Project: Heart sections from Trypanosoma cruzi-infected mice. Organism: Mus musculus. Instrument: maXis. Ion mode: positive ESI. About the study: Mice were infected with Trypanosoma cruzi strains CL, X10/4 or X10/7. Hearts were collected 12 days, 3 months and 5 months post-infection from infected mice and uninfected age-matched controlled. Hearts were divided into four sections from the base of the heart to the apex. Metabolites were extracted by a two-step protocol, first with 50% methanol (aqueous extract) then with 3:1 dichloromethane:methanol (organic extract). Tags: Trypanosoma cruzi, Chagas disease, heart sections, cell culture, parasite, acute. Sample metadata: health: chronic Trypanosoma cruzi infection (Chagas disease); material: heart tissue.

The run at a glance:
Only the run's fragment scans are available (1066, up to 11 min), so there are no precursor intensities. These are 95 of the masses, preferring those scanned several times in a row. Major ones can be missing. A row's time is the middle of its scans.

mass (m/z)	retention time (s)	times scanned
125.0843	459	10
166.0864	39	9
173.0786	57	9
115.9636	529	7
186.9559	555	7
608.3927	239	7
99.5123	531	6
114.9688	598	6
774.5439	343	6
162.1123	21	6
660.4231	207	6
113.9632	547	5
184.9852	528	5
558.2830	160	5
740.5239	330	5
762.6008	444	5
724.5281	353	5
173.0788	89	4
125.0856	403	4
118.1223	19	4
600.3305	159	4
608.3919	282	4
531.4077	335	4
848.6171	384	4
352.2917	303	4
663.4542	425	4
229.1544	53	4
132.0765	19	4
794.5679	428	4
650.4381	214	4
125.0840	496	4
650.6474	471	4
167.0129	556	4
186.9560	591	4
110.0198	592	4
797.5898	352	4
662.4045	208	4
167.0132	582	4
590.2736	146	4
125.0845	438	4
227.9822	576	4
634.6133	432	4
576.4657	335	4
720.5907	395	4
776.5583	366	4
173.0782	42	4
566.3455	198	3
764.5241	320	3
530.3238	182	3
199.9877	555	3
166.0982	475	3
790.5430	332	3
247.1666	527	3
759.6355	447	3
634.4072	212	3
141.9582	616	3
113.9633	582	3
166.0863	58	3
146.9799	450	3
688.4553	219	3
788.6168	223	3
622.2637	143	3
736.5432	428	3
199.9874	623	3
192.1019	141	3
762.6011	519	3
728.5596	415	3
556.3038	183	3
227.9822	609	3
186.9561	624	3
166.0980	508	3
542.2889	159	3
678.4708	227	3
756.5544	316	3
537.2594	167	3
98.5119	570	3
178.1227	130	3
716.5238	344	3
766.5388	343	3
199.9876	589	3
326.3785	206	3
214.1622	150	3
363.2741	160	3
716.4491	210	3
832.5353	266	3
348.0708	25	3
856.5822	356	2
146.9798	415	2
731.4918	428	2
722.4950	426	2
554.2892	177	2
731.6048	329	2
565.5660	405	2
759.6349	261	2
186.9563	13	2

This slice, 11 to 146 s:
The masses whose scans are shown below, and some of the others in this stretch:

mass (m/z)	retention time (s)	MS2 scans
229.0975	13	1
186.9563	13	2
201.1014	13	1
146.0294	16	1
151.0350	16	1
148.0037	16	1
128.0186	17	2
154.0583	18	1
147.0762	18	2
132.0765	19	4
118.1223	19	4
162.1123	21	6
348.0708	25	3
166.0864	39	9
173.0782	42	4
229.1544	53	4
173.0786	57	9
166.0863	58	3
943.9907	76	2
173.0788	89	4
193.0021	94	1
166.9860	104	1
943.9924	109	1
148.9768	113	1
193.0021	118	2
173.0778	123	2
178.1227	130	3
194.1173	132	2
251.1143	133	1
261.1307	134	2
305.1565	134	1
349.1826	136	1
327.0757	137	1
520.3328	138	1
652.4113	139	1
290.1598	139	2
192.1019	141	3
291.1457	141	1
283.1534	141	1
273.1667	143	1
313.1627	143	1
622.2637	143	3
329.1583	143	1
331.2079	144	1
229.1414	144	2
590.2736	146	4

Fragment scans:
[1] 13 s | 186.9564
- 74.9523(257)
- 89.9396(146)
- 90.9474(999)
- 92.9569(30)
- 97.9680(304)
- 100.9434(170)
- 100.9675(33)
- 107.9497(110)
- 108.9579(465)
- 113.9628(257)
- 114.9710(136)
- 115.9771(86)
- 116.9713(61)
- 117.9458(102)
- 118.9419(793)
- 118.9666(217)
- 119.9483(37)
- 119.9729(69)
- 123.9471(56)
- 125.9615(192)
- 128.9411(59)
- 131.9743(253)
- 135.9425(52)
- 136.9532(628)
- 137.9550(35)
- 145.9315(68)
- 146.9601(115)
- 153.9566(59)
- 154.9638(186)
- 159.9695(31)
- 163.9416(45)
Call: Likely inorganic or metal-containing ion. Confidence 0.80.

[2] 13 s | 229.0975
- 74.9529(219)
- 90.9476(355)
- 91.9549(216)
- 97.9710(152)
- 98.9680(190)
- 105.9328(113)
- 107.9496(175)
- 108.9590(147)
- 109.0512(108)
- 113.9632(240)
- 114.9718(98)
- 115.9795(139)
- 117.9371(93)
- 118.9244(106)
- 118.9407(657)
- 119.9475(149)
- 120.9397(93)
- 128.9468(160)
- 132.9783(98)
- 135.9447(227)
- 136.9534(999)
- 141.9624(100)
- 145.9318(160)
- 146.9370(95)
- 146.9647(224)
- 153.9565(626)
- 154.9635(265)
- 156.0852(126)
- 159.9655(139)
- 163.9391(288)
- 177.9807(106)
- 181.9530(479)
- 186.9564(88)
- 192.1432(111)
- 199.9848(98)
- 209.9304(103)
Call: Likely inorganic or metal-containing ion. This scan alone may not settle the call. Confidence 0.78.

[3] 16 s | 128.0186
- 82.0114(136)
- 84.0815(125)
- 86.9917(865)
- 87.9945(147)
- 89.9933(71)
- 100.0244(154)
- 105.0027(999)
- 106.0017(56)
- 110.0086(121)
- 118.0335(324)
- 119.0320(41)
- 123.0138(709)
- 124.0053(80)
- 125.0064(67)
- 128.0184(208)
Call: Reads as magnesium adduct ion (MgC3H6NO3+). Confidence 0.66.

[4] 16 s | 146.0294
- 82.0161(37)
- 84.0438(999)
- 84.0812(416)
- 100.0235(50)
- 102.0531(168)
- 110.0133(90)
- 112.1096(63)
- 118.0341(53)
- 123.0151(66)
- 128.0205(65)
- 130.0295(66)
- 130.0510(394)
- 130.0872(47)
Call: No formula scored well. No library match.

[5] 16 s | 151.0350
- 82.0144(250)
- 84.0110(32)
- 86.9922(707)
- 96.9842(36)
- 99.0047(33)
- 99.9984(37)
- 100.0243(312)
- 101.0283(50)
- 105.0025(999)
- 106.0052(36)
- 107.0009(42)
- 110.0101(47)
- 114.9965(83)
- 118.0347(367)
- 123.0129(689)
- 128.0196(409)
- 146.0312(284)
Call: Reads as magnesium adduct ion (MgC5H7N2O2+). Confidence 0.59.

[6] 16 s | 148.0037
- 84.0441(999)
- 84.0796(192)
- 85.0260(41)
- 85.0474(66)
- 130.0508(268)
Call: Best ion formula, uncertain: C2H7NNaO3S+. Another ion of the same compound would help confirm this. Much of the strong signal is not assigned to this ion.

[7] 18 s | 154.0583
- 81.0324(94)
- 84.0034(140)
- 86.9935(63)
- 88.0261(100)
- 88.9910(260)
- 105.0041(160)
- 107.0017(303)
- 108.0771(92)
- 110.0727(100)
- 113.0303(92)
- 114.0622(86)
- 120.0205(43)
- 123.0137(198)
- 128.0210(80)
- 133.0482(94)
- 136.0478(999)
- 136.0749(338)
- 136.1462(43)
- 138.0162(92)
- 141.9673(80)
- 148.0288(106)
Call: Best ion formula, uncertain: C4H9N3NaO2+. This scan alone may not settle the call. Much of the strong signal is not assigned to this ion.

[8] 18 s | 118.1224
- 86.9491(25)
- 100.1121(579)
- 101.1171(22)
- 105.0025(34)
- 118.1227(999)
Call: [M+H]+ of C6H15NO; best candidate, uncertain: N,N-Diethylethanolamine, CCN(CC)CCO. Confidence 0.60.
Fragment ions: 100.1121 C6H14N+ (loss of H2O); 118.1227 C6H16NO+ precursor
Chance of each structure for C6H15NO [M+H]+: N,N-Diethylethanolamine, CCN(CC)CCO, p=0.60; other, p=0.40

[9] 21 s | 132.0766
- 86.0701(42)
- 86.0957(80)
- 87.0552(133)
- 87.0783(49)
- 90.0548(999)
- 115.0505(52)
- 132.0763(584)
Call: Putatively Creatine (C4H9N3O2, [M+H]+): CN(CC(=O)O)C(=N)N.
Fragment ions: 87.0552 C3H7N2O+ (loss of CH3NO); 90.0548 C3H8NO2+ (loss of CH2N2); 115.0505 C4H7N2O2+ (loss of NH3); 132.0763 C4H10N3O2+ precursor

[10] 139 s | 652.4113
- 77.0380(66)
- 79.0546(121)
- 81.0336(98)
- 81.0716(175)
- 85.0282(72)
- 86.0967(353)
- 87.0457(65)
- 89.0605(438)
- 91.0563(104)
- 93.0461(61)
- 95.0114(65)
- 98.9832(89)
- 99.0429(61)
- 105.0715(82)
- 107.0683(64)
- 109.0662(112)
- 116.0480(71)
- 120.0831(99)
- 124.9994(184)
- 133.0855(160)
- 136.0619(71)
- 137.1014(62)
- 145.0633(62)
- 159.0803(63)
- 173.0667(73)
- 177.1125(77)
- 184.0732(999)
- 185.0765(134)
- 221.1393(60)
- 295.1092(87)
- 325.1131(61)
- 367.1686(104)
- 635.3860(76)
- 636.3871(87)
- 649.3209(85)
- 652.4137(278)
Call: Low-mass fragments fit 89.0605 C4H9O2+, 86.0967 C5H12N+, 85.0282 C4H5O2+, 79.0546 C6H7+, 77.0380 C6H5+. Possible markers: 89.0605 (polyethylene glycol unit). No formula scored well. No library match.

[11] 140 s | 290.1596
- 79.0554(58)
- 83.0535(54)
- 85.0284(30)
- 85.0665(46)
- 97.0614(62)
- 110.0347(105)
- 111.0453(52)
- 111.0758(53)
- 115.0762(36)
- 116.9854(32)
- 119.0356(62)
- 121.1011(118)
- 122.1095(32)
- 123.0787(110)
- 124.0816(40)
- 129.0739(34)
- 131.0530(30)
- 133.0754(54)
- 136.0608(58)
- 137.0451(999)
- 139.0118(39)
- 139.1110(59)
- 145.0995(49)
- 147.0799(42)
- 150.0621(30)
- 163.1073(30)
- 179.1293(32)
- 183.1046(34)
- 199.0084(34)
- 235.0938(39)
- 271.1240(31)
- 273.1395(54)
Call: Best ion formula, uncertain: C13H24NO6+. This scan alone may not settle the call. Confidence 0.79.
Fragment ions: 121.1011 C9H13+; 136.0608 C4H10NO4+; 137.0451 C4H9O5+; 139.1110 C9H15O+; 147.0799 C10H11O+

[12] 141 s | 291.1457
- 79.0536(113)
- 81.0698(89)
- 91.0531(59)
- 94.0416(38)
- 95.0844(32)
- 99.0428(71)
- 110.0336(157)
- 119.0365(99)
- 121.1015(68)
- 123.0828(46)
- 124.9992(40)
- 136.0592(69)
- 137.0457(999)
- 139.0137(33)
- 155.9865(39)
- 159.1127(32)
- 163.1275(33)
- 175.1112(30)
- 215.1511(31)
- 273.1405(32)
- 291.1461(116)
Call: Ion C14H19N4O3+, likely [M+H]+ of C14H18N4O3; structure open. This scan alone may not settle the call. Confidence 0.79.
Fragment ions: 79.0536 C6H7+; 81.0698 C6H9+; 91.0531 C7H7+; 99.0428 C5H7O2+; 110.0336 C4H4N3O+; 121.1015 C9H13+; 137.0457 C5H5N4O+; 291.1461 C14H19N4O3+ precursor

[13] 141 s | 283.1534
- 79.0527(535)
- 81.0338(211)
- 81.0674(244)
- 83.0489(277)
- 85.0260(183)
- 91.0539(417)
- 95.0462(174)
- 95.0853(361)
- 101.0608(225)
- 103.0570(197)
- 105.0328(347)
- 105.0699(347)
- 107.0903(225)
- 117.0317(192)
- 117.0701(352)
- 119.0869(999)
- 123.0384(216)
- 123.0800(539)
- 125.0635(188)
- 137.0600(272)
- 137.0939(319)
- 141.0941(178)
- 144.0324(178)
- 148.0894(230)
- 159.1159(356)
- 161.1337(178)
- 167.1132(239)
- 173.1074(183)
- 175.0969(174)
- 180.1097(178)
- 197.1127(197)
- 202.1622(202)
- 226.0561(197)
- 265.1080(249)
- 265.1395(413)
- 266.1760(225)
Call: Composition C15H23O5+; not identified further.

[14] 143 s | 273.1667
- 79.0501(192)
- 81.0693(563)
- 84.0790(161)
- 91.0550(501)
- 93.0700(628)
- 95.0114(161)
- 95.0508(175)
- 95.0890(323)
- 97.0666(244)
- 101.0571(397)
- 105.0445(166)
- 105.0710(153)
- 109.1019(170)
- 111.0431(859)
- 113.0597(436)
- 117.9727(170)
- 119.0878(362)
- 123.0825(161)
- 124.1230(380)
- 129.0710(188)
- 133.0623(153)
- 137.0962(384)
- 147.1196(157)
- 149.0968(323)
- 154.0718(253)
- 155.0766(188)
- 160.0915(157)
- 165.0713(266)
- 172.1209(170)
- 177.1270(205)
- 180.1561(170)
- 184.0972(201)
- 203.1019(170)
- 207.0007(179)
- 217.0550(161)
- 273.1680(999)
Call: Low-mass fragments fit 109.1019 C8H13+, 93.0700 C7H9+, 91.0550 C7H7+, 81.0693 C6H9+. Possible markers: 91.0550 (benzyl or tropylium). No formula scored well. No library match.

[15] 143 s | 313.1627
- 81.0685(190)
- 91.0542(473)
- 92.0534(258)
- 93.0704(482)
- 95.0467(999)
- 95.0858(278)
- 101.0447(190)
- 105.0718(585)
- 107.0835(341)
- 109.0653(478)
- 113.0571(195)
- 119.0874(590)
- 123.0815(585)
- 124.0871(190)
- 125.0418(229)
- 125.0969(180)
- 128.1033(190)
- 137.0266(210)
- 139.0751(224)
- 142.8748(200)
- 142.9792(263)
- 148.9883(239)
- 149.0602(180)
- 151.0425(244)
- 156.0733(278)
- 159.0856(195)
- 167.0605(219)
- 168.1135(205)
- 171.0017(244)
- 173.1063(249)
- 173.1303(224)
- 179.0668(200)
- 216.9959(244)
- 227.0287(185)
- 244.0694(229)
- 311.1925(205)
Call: Best ion formula, uncertain: C16H25O6+. This scan alone may not settle the call. Much of the strong signal is not assigned to this ion.

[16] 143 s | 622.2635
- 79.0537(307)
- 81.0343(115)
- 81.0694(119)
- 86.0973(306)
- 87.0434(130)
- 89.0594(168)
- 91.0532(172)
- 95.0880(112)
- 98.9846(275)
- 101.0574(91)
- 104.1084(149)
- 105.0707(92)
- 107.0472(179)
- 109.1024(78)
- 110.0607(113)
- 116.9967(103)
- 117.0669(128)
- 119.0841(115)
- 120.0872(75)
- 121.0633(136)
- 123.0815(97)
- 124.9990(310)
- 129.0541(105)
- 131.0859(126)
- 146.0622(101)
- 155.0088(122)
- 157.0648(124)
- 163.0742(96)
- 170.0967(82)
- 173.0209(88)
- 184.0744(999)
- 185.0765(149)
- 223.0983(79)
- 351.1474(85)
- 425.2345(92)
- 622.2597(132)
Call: Low-mass fragments fit 170.0967 C12H12N+, 131.0859 C10H11+, 110.0607 C6H8NO+, 89.0594 C4H9O2+, 87.0434 C4H7O2+, 81.0694 C6H9+, 81.0343 C5H5O+, 79.0537 C6H7+. Possible markers: 89.0594 (polyethylene glycol unit). No formula scored well. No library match.

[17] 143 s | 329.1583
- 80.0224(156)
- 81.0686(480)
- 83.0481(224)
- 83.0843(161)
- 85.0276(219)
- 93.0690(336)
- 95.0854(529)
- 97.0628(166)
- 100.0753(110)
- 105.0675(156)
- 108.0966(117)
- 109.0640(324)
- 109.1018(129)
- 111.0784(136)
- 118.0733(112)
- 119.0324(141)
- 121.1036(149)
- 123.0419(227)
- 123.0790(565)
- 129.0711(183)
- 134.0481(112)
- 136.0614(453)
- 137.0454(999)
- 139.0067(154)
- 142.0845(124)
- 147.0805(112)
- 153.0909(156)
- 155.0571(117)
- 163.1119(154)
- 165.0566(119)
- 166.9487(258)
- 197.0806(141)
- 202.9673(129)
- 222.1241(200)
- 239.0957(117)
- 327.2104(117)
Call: Best ion formula, uncertain: C16H25O7+. This scan alone may not settle the call.

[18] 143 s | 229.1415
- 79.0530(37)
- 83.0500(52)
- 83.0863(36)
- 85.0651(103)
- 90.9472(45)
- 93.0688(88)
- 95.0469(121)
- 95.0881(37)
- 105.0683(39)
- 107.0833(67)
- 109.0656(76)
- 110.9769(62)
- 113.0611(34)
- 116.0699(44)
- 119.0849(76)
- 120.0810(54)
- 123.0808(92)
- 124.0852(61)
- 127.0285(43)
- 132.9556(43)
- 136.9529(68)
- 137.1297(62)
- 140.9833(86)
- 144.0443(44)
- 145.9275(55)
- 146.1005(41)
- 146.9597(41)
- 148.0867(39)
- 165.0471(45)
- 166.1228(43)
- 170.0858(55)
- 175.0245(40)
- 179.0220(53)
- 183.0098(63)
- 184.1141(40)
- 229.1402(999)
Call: Low-mass fragments fit 120.0810 C8H10N+. Possible markers: 120.0810 (phenylalanine immonium). No formula scored well. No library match.

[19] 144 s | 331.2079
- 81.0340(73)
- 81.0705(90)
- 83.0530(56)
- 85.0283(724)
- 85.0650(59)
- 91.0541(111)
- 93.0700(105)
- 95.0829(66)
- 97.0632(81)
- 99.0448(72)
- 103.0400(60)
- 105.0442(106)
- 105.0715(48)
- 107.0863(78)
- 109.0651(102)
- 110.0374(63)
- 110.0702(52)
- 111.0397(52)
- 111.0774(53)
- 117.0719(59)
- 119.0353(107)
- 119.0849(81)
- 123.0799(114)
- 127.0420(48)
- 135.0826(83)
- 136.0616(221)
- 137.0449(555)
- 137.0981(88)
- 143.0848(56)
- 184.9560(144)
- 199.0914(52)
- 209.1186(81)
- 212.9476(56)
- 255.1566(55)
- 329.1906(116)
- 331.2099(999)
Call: Low-mass fragments fit 143.0848 C11H11+, 119.0849 C9H11+, 109.0651 C7H9O+, 107.0863 C8H11+, 105.0442 C6H5N2+, 99.0448 C5H7O2+, 93.0700 C7H9+, 91.0541 C7H7+, 85.0650 C5H9O+, 85.0283 C4H5O2+, 81.0705 C6H9+, 81.0340 C5H5O+. Possible markers: 91.0541 (benzyl or tropylium). No formula scored well. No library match.

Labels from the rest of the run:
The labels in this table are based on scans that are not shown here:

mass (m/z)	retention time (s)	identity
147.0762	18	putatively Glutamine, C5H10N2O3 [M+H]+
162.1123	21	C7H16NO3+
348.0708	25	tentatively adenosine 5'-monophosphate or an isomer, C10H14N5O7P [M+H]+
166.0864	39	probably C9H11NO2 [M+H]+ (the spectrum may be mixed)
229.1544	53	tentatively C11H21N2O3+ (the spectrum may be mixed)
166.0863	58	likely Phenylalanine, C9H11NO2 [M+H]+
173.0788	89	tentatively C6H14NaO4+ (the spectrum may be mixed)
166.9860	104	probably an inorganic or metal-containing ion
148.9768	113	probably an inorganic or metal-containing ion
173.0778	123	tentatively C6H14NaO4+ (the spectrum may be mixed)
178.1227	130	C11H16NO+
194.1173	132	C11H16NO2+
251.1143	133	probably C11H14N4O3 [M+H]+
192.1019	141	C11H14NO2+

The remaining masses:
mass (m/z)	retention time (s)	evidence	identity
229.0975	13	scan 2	probably an inorganic or metal-containing ion
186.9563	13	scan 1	probably an inorganic or metal-containing ion
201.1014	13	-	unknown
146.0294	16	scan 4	unknown
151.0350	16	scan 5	probably a magnesium adduct ion
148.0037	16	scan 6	tentatively C2H7NNaO3S+ (the spectrum may be mixed)
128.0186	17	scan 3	probably a magnesium adduct ion
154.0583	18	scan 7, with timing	probably [M+Na]+ of the molecule that gives 132.0765 (putatively Creatine)
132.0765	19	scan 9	putatively Creatine, C4H9N3O2 [M+H]+
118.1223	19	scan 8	tentatively N,N-Diethylethanolamine, C6H15NO [M+H]+, usually a lab contaminant
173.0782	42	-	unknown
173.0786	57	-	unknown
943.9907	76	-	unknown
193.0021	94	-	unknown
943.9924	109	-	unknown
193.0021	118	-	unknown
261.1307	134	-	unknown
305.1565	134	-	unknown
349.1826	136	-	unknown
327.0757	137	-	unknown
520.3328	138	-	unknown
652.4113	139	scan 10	unknown
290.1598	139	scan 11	tentatively C13H24NO6+
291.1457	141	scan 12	probably C14H18N4O3 [M+H]+
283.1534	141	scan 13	probably C15H23O5+
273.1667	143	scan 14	unknown
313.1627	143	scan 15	tentatively C16H25O6+ (the spectrum may be mixed)
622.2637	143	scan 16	unknown
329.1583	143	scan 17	tentatively C16H25O7+
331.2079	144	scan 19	unknown
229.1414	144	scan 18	unknown
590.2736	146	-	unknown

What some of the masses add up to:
- At 19 s, 2 masses probably come from one molecule, putatively Creatine (C4H9N3O2): 132.0765 [M+H]+ and 154.0583 [M+Na]+.